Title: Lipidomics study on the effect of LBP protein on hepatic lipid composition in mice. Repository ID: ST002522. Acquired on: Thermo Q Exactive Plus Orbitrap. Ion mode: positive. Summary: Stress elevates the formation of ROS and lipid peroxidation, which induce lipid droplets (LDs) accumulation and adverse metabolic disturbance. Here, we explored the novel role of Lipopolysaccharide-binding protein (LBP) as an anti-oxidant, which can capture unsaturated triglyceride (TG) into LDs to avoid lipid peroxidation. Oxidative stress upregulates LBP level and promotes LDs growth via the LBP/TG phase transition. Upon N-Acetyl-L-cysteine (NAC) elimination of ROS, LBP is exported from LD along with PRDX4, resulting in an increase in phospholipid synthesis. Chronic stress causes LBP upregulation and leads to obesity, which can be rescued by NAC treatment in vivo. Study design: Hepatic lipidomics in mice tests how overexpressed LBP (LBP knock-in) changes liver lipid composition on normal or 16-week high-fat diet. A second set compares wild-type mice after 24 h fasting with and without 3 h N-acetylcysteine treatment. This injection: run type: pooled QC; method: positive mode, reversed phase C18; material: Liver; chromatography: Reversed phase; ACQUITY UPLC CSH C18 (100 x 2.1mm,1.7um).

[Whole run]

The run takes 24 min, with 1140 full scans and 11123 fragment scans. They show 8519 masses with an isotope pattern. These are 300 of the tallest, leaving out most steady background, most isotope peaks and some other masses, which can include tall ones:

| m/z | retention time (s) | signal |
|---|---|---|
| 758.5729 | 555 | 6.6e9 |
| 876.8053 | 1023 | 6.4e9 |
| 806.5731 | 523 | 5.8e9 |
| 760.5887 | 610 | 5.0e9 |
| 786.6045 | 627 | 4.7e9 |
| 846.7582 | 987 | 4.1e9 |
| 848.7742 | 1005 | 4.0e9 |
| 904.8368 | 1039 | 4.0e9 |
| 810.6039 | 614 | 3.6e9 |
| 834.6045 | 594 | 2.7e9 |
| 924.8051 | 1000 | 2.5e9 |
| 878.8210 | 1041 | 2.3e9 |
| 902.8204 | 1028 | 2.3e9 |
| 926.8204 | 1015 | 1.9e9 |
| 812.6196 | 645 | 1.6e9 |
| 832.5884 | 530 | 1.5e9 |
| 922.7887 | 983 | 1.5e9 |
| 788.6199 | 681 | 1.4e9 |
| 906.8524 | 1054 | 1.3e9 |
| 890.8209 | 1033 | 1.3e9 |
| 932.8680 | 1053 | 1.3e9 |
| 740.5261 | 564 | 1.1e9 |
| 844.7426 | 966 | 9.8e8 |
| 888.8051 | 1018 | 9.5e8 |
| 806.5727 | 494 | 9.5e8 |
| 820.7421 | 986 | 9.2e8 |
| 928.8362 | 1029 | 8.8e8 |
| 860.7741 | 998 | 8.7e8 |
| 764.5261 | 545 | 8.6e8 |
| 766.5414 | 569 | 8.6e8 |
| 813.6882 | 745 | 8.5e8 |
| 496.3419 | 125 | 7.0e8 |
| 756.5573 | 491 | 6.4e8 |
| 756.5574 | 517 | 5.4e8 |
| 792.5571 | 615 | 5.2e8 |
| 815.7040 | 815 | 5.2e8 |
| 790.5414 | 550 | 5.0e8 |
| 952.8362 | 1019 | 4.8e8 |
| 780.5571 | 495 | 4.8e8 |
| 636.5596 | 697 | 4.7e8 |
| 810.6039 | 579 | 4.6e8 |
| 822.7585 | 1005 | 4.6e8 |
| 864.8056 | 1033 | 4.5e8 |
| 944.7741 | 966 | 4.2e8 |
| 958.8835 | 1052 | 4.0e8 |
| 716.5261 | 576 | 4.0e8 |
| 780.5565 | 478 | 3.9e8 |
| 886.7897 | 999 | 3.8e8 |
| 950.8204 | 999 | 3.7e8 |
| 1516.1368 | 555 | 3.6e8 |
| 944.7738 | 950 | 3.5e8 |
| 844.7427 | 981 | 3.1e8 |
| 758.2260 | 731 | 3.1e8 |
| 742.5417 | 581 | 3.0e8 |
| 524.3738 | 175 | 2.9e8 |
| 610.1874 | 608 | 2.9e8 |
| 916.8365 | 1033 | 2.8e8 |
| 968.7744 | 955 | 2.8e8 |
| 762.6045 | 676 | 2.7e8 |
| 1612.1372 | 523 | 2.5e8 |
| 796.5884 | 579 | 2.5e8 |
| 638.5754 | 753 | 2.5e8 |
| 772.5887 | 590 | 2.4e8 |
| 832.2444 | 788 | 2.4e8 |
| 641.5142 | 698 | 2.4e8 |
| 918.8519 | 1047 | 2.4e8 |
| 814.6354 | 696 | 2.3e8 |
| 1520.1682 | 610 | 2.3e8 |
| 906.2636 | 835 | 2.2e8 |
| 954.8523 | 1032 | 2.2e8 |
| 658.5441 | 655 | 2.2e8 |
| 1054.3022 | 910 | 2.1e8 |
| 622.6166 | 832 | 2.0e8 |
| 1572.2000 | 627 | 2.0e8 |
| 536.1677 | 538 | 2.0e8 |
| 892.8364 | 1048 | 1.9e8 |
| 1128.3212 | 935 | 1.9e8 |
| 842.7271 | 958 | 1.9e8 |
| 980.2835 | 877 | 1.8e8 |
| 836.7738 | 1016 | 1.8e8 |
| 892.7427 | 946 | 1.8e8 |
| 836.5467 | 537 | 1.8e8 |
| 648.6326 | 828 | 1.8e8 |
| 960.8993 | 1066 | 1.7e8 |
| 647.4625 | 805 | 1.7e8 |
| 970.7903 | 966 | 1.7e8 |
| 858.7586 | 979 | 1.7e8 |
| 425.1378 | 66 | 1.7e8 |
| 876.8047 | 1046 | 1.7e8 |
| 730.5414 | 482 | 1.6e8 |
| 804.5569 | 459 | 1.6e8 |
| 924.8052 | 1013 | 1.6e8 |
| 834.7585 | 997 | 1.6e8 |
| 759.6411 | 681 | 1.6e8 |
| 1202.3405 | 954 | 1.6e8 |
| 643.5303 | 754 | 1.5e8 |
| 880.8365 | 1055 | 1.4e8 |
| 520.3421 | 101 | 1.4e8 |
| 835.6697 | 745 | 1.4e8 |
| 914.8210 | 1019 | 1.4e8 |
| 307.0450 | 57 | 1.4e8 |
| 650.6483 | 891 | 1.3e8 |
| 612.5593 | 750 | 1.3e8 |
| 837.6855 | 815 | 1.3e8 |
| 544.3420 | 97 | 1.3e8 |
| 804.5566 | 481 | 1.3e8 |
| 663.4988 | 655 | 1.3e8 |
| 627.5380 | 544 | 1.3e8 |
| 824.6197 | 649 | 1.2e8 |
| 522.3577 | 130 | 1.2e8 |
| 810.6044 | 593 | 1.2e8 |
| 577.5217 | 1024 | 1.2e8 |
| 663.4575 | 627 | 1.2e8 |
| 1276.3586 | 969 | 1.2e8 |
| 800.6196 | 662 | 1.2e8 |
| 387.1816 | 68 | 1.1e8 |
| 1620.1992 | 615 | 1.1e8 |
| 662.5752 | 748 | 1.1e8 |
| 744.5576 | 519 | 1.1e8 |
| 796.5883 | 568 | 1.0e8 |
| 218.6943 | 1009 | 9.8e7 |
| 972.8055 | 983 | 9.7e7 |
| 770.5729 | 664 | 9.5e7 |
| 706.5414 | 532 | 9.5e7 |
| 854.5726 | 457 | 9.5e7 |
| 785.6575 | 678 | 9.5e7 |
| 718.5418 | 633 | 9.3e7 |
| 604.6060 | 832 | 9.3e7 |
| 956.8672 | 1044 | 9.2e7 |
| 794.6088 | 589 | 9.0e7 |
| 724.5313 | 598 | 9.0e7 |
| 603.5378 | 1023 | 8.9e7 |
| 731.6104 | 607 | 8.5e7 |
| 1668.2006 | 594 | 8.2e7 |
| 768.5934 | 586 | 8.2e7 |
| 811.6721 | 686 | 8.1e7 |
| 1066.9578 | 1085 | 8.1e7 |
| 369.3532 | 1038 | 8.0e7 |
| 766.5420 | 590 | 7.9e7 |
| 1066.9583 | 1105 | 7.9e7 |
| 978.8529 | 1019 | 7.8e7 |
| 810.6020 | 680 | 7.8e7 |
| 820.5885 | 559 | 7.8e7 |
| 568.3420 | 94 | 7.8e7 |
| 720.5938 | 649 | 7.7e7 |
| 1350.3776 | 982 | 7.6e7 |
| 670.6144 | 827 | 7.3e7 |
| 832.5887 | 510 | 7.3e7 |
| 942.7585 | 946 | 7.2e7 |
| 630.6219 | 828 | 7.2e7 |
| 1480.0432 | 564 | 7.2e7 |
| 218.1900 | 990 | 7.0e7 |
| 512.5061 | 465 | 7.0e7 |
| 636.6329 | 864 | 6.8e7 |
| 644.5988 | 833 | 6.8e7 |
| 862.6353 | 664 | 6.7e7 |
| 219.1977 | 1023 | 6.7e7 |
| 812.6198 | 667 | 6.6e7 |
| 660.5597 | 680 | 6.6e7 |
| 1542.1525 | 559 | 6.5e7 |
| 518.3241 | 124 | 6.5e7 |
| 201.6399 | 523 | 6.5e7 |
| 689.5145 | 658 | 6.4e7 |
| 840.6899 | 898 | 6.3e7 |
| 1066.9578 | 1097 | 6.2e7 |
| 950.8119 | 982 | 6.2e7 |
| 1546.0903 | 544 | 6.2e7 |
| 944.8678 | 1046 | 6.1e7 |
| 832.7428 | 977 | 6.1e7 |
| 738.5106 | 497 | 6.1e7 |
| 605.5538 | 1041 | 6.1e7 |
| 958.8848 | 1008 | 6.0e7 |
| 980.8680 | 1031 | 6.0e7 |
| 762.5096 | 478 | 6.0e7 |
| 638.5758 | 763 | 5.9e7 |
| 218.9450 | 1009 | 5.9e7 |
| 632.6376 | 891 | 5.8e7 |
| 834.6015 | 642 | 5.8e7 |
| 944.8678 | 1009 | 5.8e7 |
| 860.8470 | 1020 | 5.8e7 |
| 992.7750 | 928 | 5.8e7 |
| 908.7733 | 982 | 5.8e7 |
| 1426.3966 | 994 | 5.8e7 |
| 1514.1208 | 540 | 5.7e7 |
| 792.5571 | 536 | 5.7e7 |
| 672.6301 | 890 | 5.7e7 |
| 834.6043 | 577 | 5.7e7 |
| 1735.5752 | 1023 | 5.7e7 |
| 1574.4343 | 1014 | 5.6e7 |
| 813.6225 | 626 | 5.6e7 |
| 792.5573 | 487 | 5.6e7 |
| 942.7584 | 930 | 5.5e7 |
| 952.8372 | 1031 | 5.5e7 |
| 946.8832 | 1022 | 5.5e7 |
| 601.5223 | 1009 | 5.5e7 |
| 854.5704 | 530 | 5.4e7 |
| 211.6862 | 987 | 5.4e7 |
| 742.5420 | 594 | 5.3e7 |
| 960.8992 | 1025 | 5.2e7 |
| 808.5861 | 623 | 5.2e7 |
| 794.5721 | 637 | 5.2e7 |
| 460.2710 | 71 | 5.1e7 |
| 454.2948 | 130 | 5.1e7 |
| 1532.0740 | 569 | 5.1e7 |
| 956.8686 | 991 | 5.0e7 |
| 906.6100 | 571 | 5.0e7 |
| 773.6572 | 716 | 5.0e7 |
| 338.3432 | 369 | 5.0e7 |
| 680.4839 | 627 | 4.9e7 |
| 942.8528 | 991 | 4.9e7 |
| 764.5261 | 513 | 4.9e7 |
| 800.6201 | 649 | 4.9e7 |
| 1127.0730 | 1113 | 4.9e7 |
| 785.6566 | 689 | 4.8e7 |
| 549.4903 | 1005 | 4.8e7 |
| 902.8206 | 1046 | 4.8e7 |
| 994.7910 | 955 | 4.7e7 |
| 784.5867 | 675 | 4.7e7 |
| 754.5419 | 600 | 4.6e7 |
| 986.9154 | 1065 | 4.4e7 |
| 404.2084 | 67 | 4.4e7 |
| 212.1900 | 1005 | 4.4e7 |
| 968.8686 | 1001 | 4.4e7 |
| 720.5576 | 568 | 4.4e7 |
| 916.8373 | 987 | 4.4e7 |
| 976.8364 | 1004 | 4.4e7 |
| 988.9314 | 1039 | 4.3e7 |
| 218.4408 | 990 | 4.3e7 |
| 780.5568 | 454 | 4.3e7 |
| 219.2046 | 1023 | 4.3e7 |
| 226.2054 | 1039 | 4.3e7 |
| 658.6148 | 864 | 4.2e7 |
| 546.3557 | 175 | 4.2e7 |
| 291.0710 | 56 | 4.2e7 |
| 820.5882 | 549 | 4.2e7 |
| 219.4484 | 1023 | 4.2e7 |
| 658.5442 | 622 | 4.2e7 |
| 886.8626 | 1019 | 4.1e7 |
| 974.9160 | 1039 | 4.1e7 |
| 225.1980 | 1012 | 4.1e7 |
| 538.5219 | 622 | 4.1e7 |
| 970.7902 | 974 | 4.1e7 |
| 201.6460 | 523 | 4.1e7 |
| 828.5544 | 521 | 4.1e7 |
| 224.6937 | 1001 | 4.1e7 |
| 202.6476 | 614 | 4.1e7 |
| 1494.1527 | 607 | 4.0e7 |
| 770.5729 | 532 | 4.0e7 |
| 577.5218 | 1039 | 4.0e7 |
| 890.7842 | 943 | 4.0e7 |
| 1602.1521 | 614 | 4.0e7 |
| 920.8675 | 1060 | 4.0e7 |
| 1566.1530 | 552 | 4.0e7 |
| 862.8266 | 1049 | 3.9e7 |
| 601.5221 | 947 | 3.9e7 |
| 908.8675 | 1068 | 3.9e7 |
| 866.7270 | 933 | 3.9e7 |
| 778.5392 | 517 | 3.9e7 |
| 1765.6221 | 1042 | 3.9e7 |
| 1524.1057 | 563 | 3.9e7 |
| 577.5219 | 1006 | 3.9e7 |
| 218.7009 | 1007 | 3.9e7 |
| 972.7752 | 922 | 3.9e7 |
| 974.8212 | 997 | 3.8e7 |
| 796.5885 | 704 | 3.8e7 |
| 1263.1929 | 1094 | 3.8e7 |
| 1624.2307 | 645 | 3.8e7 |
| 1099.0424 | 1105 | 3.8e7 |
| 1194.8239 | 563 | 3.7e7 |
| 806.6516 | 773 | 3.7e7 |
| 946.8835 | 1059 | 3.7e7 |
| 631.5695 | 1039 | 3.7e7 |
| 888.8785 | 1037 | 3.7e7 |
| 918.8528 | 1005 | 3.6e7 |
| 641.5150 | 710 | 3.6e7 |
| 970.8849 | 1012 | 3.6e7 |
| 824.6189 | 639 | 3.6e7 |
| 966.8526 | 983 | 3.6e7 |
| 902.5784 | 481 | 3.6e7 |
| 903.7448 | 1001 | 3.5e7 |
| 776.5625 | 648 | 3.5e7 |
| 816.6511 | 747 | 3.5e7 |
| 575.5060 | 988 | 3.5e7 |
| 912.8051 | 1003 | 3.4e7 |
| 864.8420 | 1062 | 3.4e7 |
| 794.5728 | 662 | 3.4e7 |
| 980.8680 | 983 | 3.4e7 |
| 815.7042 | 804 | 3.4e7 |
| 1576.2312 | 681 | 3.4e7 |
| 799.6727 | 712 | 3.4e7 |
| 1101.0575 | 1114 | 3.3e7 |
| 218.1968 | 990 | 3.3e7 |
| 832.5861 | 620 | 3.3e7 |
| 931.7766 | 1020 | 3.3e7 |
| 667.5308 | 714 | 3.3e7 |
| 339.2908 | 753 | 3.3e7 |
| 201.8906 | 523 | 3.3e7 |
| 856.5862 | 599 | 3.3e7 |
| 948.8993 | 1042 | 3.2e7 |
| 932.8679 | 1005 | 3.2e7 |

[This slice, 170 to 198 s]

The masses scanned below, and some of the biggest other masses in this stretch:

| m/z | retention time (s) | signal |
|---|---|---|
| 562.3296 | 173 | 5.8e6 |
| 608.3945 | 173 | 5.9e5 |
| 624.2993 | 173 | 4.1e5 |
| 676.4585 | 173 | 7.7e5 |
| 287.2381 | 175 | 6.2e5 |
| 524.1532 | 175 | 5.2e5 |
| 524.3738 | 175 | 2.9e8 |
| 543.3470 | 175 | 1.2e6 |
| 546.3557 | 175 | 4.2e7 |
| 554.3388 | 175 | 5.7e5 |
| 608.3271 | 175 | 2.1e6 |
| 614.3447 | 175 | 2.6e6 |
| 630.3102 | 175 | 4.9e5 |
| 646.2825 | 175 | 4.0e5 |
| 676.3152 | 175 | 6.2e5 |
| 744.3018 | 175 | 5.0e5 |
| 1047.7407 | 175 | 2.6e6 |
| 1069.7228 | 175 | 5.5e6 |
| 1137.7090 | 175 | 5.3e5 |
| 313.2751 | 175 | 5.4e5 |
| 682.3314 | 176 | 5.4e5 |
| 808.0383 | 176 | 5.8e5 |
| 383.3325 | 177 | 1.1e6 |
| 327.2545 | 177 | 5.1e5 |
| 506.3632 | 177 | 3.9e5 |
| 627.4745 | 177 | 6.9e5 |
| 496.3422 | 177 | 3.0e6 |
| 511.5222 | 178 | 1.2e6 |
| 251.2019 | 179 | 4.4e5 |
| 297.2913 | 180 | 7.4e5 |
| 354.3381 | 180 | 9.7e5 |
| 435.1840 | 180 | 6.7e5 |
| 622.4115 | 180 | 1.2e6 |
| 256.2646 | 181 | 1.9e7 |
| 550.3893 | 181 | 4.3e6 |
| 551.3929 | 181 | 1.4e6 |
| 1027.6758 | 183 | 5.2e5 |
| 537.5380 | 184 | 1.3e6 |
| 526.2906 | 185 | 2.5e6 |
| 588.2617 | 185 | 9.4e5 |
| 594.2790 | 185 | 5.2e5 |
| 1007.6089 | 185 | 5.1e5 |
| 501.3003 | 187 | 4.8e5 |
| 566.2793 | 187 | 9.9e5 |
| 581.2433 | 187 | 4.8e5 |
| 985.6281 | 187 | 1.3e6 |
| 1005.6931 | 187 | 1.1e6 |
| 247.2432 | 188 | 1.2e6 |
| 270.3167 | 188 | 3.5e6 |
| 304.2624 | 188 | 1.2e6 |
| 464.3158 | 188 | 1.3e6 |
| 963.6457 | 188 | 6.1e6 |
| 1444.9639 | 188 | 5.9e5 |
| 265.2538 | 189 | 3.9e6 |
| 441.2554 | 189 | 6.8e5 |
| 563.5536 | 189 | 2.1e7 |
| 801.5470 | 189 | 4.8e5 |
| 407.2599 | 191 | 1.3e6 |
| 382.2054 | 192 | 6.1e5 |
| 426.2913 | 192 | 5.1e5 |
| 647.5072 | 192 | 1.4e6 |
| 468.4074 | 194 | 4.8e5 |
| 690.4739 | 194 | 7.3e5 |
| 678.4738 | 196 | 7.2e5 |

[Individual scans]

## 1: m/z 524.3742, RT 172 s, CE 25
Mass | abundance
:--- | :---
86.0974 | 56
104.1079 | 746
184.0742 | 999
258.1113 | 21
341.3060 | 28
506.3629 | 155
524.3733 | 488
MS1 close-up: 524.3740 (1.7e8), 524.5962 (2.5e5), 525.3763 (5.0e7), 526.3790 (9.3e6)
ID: LPC 18:0, C26H54NO7P, [M+H]+; lysophosphatidylcholine by its class-specific fragments.
Fragment ions: m/z 524.3733 C26H55NO7P+ (precursor); m/z 506.3629 C26H53NO6P+ (loss of H2O); m/z 184.0742 C5H15NO4P+; m/z 104.1079 C5H14NO+; m/z 86.0974 C5H12N+

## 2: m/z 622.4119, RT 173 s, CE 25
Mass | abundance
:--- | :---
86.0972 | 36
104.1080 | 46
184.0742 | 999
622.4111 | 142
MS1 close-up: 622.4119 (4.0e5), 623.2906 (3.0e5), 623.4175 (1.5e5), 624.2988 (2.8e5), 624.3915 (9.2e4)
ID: Likely formula C31H61NO9P ([M]+, ion C31H61NO9P+). Class: Glycerophospholipids.
Fragment ions: m/z 622.4111 C31H61NO9P+ (precursor); m/z 184.0742 C5H15NO4P+; m/z 104.1080 C5H14NO+

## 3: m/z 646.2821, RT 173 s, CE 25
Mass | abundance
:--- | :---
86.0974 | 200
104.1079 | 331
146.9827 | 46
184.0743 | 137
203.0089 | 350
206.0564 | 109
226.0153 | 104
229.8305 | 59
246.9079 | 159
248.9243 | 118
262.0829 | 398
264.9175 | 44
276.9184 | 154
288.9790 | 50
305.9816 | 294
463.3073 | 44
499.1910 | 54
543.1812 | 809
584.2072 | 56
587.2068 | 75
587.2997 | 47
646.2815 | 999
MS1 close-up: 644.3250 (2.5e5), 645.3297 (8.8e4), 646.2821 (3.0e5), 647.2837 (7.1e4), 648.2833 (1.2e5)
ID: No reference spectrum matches. No confident formula. Small ions: 104.1079 C5H14NO+, 86.0974 C5H12N+. Possible markers: 104.1079 (choline).

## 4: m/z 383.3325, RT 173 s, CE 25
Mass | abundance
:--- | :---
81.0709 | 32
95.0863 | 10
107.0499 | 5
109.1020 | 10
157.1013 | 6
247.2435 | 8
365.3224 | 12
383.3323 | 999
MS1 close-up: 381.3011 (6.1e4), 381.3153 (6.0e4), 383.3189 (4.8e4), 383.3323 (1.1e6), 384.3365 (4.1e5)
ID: The ion is C27H43O+. Class: Steroids and steroid derivatives.
Fragment ions: m/z 383.3323 C27H43O+ (precursor); m/z 365.3224 C27H41+ (loss of H2O); m/z 247.2435 C18H31+; m/z 109.1020 C8H13+; m/z 107.0499 C7H7O+; m/z 95.0863 C7H11+; m/z 81.0709 C6H9+

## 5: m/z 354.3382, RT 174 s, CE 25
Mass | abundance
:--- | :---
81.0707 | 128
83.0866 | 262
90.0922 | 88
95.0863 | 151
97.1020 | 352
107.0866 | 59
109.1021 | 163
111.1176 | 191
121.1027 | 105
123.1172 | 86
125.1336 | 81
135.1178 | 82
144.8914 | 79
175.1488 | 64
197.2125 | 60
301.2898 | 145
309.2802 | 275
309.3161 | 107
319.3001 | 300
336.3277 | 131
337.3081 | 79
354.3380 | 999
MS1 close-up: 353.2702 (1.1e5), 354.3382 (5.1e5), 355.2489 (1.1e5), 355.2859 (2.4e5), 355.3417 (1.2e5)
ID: The ion is C22H44NO2+.
Fragment ions: m/z 354.3380 C22H44NO2+ (precursor); m/z 336.3277 C22H42NO+ (loss of H2O); m/z 309.2802 C20H37O2+ (loss of C2H7N); m/z 175.1488 C13H19+; m/z 135.1178 C10H15+; m/z 125.1336 C9H17+; m/z 123.1172 C9H15+; m/z 121.1027 C9H13+; m/z 111.1176 C8H15+; m/z 109.1021 C8H13+; m/z 107.0866 C8H11+; m/z 97.1020 C7H13+; m/z 95.0863 C7H11+; m/z 90.0922 C4H12NO+; m/z 83.0866 C6H11+; m/z 81.0707 C6H9+

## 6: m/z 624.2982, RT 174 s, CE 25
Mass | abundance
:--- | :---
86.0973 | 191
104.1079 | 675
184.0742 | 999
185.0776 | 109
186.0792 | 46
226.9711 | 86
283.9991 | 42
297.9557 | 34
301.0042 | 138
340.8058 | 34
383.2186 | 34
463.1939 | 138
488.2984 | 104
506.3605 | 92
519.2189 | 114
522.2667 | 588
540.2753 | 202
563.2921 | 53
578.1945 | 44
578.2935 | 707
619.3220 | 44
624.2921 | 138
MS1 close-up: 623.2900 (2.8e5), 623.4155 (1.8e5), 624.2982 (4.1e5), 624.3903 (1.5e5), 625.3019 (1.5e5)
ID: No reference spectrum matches. No confident formula. Mass differences fit CH2O2 to 578.2935. Small ions: 104.1079 C5H14NO+, 86.0973 C5H12N+. Possible markers: 104.1079 (choline).

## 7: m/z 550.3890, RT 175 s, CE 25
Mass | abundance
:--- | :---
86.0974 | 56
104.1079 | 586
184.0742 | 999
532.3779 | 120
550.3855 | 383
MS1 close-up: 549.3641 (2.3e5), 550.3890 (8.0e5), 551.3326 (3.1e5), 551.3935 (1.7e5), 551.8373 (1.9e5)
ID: Level 3: LPC 20:1 | C28H56NO7P | [M+H]+.
Fragment ions: m/z 550.3855 C28H57NO7P+ (precursor); m/z 184.0742 C5H15NO4P+; m/z 104.1079 C5H14NO+; m/z 86.0974 C5H12N+

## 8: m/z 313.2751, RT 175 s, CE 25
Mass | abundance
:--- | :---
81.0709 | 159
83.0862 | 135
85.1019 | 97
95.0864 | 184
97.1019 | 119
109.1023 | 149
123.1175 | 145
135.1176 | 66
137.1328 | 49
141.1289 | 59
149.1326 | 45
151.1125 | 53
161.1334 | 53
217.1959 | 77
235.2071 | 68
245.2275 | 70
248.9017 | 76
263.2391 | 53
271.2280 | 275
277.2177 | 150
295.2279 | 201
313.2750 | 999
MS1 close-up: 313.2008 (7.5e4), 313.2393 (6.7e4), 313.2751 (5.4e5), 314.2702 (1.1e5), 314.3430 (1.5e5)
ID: The ion is C19H37O3+.
Fragment ions: m/z 313.2750 C19H37O3+ (precursor); m/z 271.2280 C16H31O3+ (loss of C3H6); m/z 263.2391 C18H31O+; m/z 245.2275 C18H29+; m/z 235.2071 C16H27O+; m/z 161.1334 C12H17+; m/z 151.1125 C10H15O+; m/z 141.1289 C9H17O+; m/z 137.1328 C10H17+; m/z 135.1176 C10H15+; m/z 123.1175 C9H15+; m/z 109.1023 C8H13+; m/z 97.1019 C7H13+; m/z 95.0864 C7H11+; m/z 85.1019 C6H13+; m/z 83.0862 C6H11+; m/z 81.0709 C6H9+

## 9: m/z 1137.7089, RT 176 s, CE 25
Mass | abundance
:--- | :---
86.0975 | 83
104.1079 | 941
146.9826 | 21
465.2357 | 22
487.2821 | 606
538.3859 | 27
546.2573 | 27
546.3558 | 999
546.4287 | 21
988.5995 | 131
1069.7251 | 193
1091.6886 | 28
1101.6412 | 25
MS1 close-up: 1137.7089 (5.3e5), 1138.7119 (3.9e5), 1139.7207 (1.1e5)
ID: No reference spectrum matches. No confident formula. Small ions: 104.1079 C5H14NO+, 86.0975 C5H12N+. Possible markers: 104.1079 (choline).

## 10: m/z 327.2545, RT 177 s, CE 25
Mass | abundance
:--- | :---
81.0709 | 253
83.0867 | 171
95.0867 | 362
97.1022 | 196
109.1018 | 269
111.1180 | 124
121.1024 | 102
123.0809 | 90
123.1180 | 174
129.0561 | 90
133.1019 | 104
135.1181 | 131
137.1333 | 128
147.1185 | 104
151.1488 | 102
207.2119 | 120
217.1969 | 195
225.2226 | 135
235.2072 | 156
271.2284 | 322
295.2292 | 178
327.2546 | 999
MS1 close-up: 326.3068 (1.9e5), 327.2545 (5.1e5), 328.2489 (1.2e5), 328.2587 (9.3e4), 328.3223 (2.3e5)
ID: The ion is C19H35O4+.
Fragment ions: m/z 327.2546 C19H35O4+ (precursor); m/z 295.2292 C18H31O3+ (loss of CH4O); m/z 271.2284 C16H31O3+ (loss of C3H4O); m/z 235.2072 C16H27O+ (loss of C3H8O3); m/z 225.2226 C15H29O+; m/z 217.1969 C16H25+; m/z 207.2119 C15H27+; m/z 151.1488 C11H19+; m/z 147.1185 C11H15+; m/z 137.1333 C10H17+; m/z 135.1181 C10H15+; m/z 133.1019 C10H13+; m/z 129.0561 C6H9O3+; m/z 123.1180 C9H15+; m/z 123.0809 C8H11O+; m/z 121.1024 C9H13+; m/z 111.1180 C8H15+; m/z 109.1018 C8H13+; m/z 97.1022 C7H13+; m/z 95.0867 C7H11+; m/z 83.0867 C6H11+; m/z 81.0709 C6H9+

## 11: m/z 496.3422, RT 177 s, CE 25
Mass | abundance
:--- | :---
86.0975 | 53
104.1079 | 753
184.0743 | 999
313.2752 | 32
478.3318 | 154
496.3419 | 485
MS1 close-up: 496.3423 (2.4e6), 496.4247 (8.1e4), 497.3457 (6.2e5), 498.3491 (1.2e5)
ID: Fragments are those of a lysophosphatidylcholine. Mass fits LPC 16:0, C24H50NO7P, as [M+H]+. Branching and the place of the chain on the backbone are not determined.
Fragment ions: m/z 496.3419 C24H51NO7P+ (precursor); m/z 478.3318 C24H49NO6P+ (loss of H2O); m/z 184.0743 C5H15NO4P+; m/z 104.1079 C5H14NO+; m/z 86.0975 C5H12N+

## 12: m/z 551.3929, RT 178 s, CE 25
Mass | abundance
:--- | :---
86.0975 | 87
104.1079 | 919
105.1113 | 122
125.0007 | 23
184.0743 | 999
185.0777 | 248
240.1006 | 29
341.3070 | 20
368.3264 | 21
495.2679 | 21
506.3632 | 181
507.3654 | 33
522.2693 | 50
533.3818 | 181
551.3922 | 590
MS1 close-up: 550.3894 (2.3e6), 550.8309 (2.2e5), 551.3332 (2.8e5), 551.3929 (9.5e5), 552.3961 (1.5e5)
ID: Probably LPC 20:1, C28H56NO7P, as [M+H]+. The selected precursor is its M+1 isotope peak.

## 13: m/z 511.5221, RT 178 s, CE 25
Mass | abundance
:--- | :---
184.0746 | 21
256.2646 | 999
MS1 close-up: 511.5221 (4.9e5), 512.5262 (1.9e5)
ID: The ion is C32H67N2O2+.
Fragment ions: m/z 256.2646 C16H34NO+

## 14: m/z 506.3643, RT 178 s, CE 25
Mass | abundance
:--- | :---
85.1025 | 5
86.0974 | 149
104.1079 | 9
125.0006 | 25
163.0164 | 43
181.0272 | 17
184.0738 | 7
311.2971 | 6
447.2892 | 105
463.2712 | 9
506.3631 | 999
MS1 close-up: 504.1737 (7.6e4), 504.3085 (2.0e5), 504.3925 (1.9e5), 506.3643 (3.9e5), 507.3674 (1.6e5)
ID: Appears at about the same time as scan 1, whose fragments include this mass, so it may be a piece formed before the scan. Without that clue: The ion is C26H53NO6P+. Class: Glycerophospholipids.
Fragment ions: m/z 506.3631 C26H53NO6P+ (precursor); m/z 447.2892 C23H44O6P+ (loss of C3H9N); m/z 181.0272 C5H10O5P+; m/z 163.0164 C5H8O4P+; m/z 125.0006 C2H6O4P+; m/z 104.1079 C5H14NO+; m/z 86.0974 C5H12N+

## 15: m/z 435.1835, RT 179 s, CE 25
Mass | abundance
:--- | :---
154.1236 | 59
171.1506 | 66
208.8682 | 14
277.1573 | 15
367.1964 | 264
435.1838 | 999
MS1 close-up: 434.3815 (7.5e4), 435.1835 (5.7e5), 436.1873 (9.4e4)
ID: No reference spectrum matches. Candidate ion formulas, none certain: C27H23N4O2+ 0.29. Small ions: 171.1506 C9H19N2O+.

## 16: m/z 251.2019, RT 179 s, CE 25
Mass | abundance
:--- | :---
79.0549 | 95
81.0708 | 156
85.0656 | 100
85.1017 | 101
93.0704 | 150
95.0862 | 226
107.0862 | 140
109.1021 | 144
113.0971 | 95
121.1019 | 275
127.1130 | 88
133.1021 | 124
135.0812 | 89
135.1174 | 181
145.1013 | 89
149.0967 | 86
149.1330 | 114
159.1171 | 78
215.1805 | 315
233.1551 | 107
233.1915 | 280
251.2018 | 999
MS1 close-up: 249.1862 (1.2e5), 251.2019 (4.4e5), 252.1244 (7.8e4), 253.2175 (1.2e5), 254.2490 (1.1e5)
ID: The ion is C16H27O2+.
Fragment ions: m/z 251.2018 C16H27O2+ (precursor); m/z 233.1915 C16H25O+ (loss of H2O); m/z 215.1805 C16H23+ (loss of 2 H2O); m/z 149.1330 C11H17+; m/z 149.0967 C10H13O+; m/z 135.1174 C10H15+; m/z 135.0812 C9H11O+; m/z 133.1021 C10H13+; m/z 127.1130 C8H15O+; m/z 121.1019 C9H13+; m/z 113.0971 C7H13O+; m/z 109.1021 C8H13+; m/z 107.0862 C8H11+; m/z 95.0862 C7H11+; m/z 93.0704 C7H9+; m/z 85.1017 C6H13+; m/z 85.0656 C5H9O+; m/z 81.0708 C6H9+; m/z 79.0549 C6H7+

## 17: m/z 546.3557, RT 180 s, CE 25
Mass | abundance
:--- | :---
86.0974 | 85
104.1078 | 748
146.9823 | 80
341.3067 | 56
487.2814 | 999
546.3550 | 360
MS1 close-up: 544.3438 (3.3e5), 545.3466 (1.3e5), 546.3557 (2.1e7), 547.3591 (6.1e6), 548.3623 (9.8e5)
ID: Appears at about the same time as scan 1, and together they fit one molecule, C26H54NO7P, as [M+H]+ there and [M+Na]+ here. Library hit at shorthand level: LPC 18:0 | C26H54NO7P | [M+Na]+.
Fragment ions: m/z 546.3550 C26H54NNaO7P+ (precursor); m/z 341.3067 C21H41O3+; m/z 146.9823 C2H5NaO4P+; m/z 104.1078 C5H14NO+

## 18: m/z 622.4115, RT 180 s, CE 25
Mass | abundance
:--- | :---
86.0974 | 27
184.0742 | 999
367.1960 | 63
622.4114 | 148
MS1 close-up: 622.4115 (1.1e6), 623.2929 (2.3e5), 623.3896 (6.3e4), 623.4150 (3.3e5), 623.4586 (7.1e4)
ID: Likely formula C31H61NO9P ([M]+, ion C31H61NO9P+). Class: Glycerophospholipids.
Fragment ions: m/z 622.4114 C31H61NO9P+ (precursor); m/z 184.0742 C5H15NO4P+

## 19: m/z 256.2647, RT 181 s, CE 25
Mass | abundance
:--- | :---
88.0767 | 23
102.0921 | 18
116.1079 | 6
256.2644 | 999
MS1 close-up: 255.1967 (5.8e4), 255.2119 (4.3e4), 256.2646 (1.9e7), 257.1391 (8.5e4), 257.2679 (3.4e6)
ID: The ion is C16H34NO+. Class: Fatty Acyls. Possibly formed in the source.
Fragment ions: m/z 256.2644 C16H34NO+ (precursor); m/z 116.1079 C6H14NO+; m/z 102.0921 C5H12NO+; m/z 88.0767 C4H10NO+

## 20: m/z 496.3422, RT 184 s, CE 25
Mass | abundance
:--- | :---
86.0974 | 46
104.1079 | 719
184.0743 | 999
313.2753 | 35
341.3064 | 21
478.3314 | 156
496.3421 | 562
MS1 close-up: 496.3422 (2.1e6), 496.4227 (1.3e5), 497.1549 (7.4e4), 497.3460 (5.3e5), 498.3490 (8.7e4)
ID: Level 3: LPC 16:0 | C24H50NO7P | [M+H]+.
Fragment ions: m/z 496.3421 C24H51NO7P+ (precursor); m/z 478.3314 C24H49NO6P+ (loss of H2O); m/z 184.0743 C5H15NO4P+; m/z 104.1079 C5H14NO+; m/z 86.0974 C5H12N+

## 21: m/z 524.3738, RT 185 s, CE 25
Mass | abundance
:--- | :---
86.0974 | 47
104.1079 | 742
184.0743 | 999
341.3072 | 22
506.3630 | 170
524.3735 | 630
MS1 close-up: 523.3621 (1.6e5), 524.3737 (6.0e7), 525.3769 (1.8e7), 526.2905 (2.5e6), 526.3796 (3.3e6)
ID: Fragments are those of a lysophosphatidylcholine. Mass fits LPC 18:0, C26H54NO7P, as [M+H]+. The spectrum gives chain length, not branching or attachment site.
Fragment ions: m/z 524.3735 C26H55NO7P+ (precursor); m/z 506.3630 C26H53NO6P+ (loss of H2O); m/z 184.0743 C5H15NO4P+; m/z 104.1079 C5H14NO+; m/z 86.0974 C5H12N+

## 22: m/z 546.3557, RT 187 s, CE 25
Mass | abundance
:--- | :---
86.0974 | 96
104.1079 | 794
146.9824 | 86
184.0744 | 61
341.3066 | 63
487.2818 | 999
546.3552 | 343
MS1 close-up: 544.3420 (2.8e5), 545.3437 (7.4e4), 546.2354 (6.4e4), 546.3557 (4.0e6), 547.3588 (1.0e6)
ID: This mass peaks at the same time as that of scan 1, and together they fit one molecule, C26H54NO7P, as [M+H]+ there and [M+Na]+ here. [M+Na]+ of LPC 18:0, C26H54NO7P; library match, given at the level the spectrum supports. The spectrum gives chain length, not branching or attachment site.
Fragment ions: m/z 546.3552 C26H54NNaO7P+ (precursor); m/z 487.2818 C23H45NaO7P+ (loss of C3H9N); m/z 341.3066 C21H41O3+; m/z 146.9824 C2H5NaO4P+; m/z 104.1079 C5H14NO+; m/z 86.0974 C5H12N+

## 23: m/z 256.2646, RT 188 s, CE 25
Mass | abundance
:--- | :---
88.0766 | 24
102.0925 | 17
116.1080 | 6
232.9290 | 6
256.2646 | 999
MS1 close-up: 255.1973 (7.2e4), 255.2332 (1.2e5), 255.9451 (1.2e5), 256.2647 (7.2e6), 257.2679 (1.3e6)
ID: The ion is C16H34NO+. Possibly formed in the source.
Fragment ions: m/z 256.2646 C16H34NO+ (precursor); m/z 116.1080 C6H14NO+; m/z 102.0925 C5H12NO+; m/z 88.0766 C4H10NO+

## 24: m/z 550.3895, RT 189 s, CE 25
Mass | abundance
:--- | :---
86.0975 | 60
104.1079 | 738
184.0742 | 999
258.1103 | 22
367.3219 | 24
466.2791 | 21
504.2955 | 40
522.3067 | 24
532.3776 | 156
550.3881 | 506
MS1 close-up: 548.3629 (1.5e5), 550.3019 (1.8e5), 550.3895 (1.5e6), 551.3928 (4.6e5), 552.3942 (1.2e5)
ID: Fragments are those of a lysophosphatidylcholine. Mass fits LPC 20:1, C28H56NO7P, as [M+H]+.
Fragment ions: m/z 550.3881 C28H57NO7P+ (precursor); m/z 184.0742 C5H15NO4P+; m/z 104.1079 C5H14NO+; m/z 86.0975 C5H12N+

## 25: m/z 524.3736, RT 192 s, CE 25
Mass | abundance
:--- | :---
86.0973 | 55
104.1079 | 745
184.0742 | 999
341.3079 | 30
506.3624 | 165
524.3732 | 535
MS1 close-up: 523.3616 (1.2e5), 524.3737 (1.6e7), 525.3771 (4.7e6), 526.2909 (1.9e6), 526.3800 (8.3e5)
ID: Lipid: LPC 18:0 (C26H54NO7P, [M+H]+). Branching and the place of the chain on the backbone are not determined.
Fragment ions: m/z 524.3732 C26H55NO7P+ (precursor); m/z 184.0742 C5H15NO4P+; m/z 104.1079 C5H14NO+; m/z 86.0973 C5H12N+

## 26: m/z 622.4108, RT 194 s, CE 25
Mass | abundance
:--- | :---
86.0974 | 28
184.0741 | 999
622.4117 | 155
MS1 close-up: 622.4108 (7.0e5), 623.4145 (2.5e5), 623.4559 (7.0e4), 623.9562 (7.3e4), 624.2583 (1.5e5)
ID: Likely formula C31H61NO9P ([M]+, ion C31H61NO9P+). Class: Glycerophospholipids.
Fragment ions: m/z 622.4117 C31H61NO9P+ (precursor); m/z 184.0741 C5H15NO4P+

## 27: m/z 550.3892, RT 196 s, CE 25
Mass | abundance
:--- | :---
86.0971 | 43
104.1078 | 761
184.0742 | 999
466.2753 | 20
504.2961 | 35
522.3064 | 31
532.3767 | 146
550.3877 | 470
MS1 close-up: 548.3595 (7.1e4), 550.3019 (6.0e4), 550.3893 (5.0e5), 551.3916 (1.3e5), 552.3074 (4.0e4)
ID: [M+H]+ of LPC 20:1, C28H56NO7P (rule-based lipid annotation). The chain is known only by its carbons and double bonds.
Fragment ions: m/z 550.3877 C28H57NO7P+ (precursor); m/z 184.0742 C5H15NO4P+; m/z 104.1078 C5H14NO+; m/z 86.0971 C5H12N+

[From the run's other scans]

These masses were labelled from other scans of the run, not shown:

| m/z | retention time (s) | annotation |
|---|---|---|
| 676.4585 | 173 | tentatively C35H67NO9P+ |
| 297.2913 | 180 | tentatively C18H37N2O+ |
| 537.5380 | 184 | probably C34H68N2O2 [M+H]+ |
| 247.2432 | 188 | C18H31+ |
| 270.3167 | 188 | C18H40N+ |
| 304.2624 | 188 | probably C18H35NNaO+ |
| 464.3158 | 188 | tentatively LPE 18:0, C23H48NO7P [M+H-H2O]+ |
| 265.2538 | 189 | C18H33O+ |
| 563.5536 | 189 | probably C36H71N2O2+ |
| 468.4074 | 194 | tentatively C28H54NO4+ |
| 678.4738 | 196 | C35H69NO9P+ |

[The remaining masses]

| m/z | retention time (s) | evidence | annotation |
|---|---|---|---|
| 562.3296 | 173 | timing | probably [M+K]+ of the molecule that gives 524.3738 (LPC 18:0) |
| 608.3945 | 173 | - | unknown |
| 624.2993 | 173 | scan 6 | unknown |
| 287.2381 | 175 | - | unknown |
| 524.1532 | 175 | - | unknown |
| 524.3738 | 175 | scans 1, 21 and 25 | LPC 18:0, C26H54NO7P [M+H]+ |
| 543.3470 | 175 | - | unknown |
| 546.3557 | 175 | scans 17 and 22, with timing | probably [M+Na]+ of the molecule that gives 524.3738 (LPC 18:0) |
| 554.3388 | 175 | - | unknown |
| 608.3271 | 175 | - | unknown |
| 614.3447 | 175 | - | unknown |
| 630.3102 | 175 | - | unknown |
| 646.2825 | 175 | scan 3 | unknown |
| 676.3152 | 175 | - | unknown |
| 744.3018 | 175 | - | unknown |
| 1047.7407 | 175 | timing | probably [2M+H]+ of the molecule that gives 524.3738 (LPC 18:0) |
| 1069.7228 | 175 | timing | probably [2M+Na]+ of the molecule that gives 524.3738 (LPC 18:0) |
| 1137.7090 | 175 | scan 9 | unknown |
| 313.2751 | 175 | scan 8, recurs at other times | C19H37O3+ (perhaps background, or a peak's tail) |
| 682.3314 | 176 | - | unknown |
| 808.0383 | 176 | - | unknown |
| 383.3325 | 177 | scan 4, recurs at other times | C27H43O+ (perhaps background, or a peak's tail) |
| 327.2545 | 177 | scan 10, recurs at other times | C19H35O4+ (perhaps background, or a peak's tail) |
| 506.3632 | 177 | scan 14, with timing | C26H53NO6P+, probably an in-source fragment of the molecule that gives 524.3738 (LPC 18:0) |
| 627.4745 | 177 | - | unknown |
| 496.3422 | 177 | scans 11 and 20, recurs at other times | LPC 16:0, C24H50NO7P [M+H]+ (perhaps background, or a peak's tail) |
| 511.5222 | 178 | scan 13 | C32H67N2O2+ |
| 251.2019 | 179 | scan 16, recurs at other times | C16H27O2+ (perhaps background, or a peak's tail) |
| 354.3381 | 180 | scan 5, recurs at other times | C22H44NO2+ (perhaps background, or a peak's tail) |
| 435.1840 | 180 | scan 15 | unknown |
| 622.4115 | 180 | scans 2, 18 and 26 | probably C31H61NO9P [M]+ |
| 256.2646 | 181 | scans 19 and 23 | C16H34NO+ |
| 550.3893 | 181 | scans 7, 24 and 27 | LPC 20:1, C28H56NO7P [M+H]+ |
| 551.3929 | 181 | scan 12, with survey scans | probably an isotope peak of 550.3893 |
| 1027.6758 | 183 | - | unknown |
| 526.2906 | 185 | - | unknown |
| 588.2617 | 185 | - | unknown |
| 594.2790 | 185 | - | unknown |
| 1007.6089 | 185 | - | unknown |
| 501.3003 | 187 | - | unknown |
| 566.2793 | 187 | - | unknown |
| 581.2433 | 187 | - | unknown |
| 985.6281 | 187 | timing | probably [2M+Na]+ of the molecule that gives 464.3158 (tentatively LPE 18:0) |
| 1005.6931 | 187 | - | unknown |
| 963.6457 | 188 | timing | probably [2M+H]+ of the molecule that gives 464.3158 (tentatively LPE 18:0) |
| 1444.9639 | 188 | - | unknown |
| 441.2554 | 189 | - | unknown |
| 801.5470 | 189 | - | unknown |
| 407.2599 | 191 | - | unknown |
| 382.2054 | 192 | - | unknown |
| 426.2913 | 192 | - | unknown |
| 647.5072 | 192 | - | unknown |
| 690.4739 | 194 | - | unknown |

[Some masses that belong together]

- At 175 s, 6 masses probably come from one molecule, LPC 18:0 (C26H54NO7P): 524.3738 [M+H]+, 546.3557 [M+Na]+, 562.3296 [M+K]+, 1047.7407 [2M+H]+, 1069.7228 [2M+Na]+ and 506.3632 fragment.
- At 188 s, 3 masses probably come from one molecule, tentatively LPE 18:0 (C23H48NO7P): 464.3158 [M+H-H2O]+, 963.6457 [2M+H]+ and 985.6281 [2M+Na]+.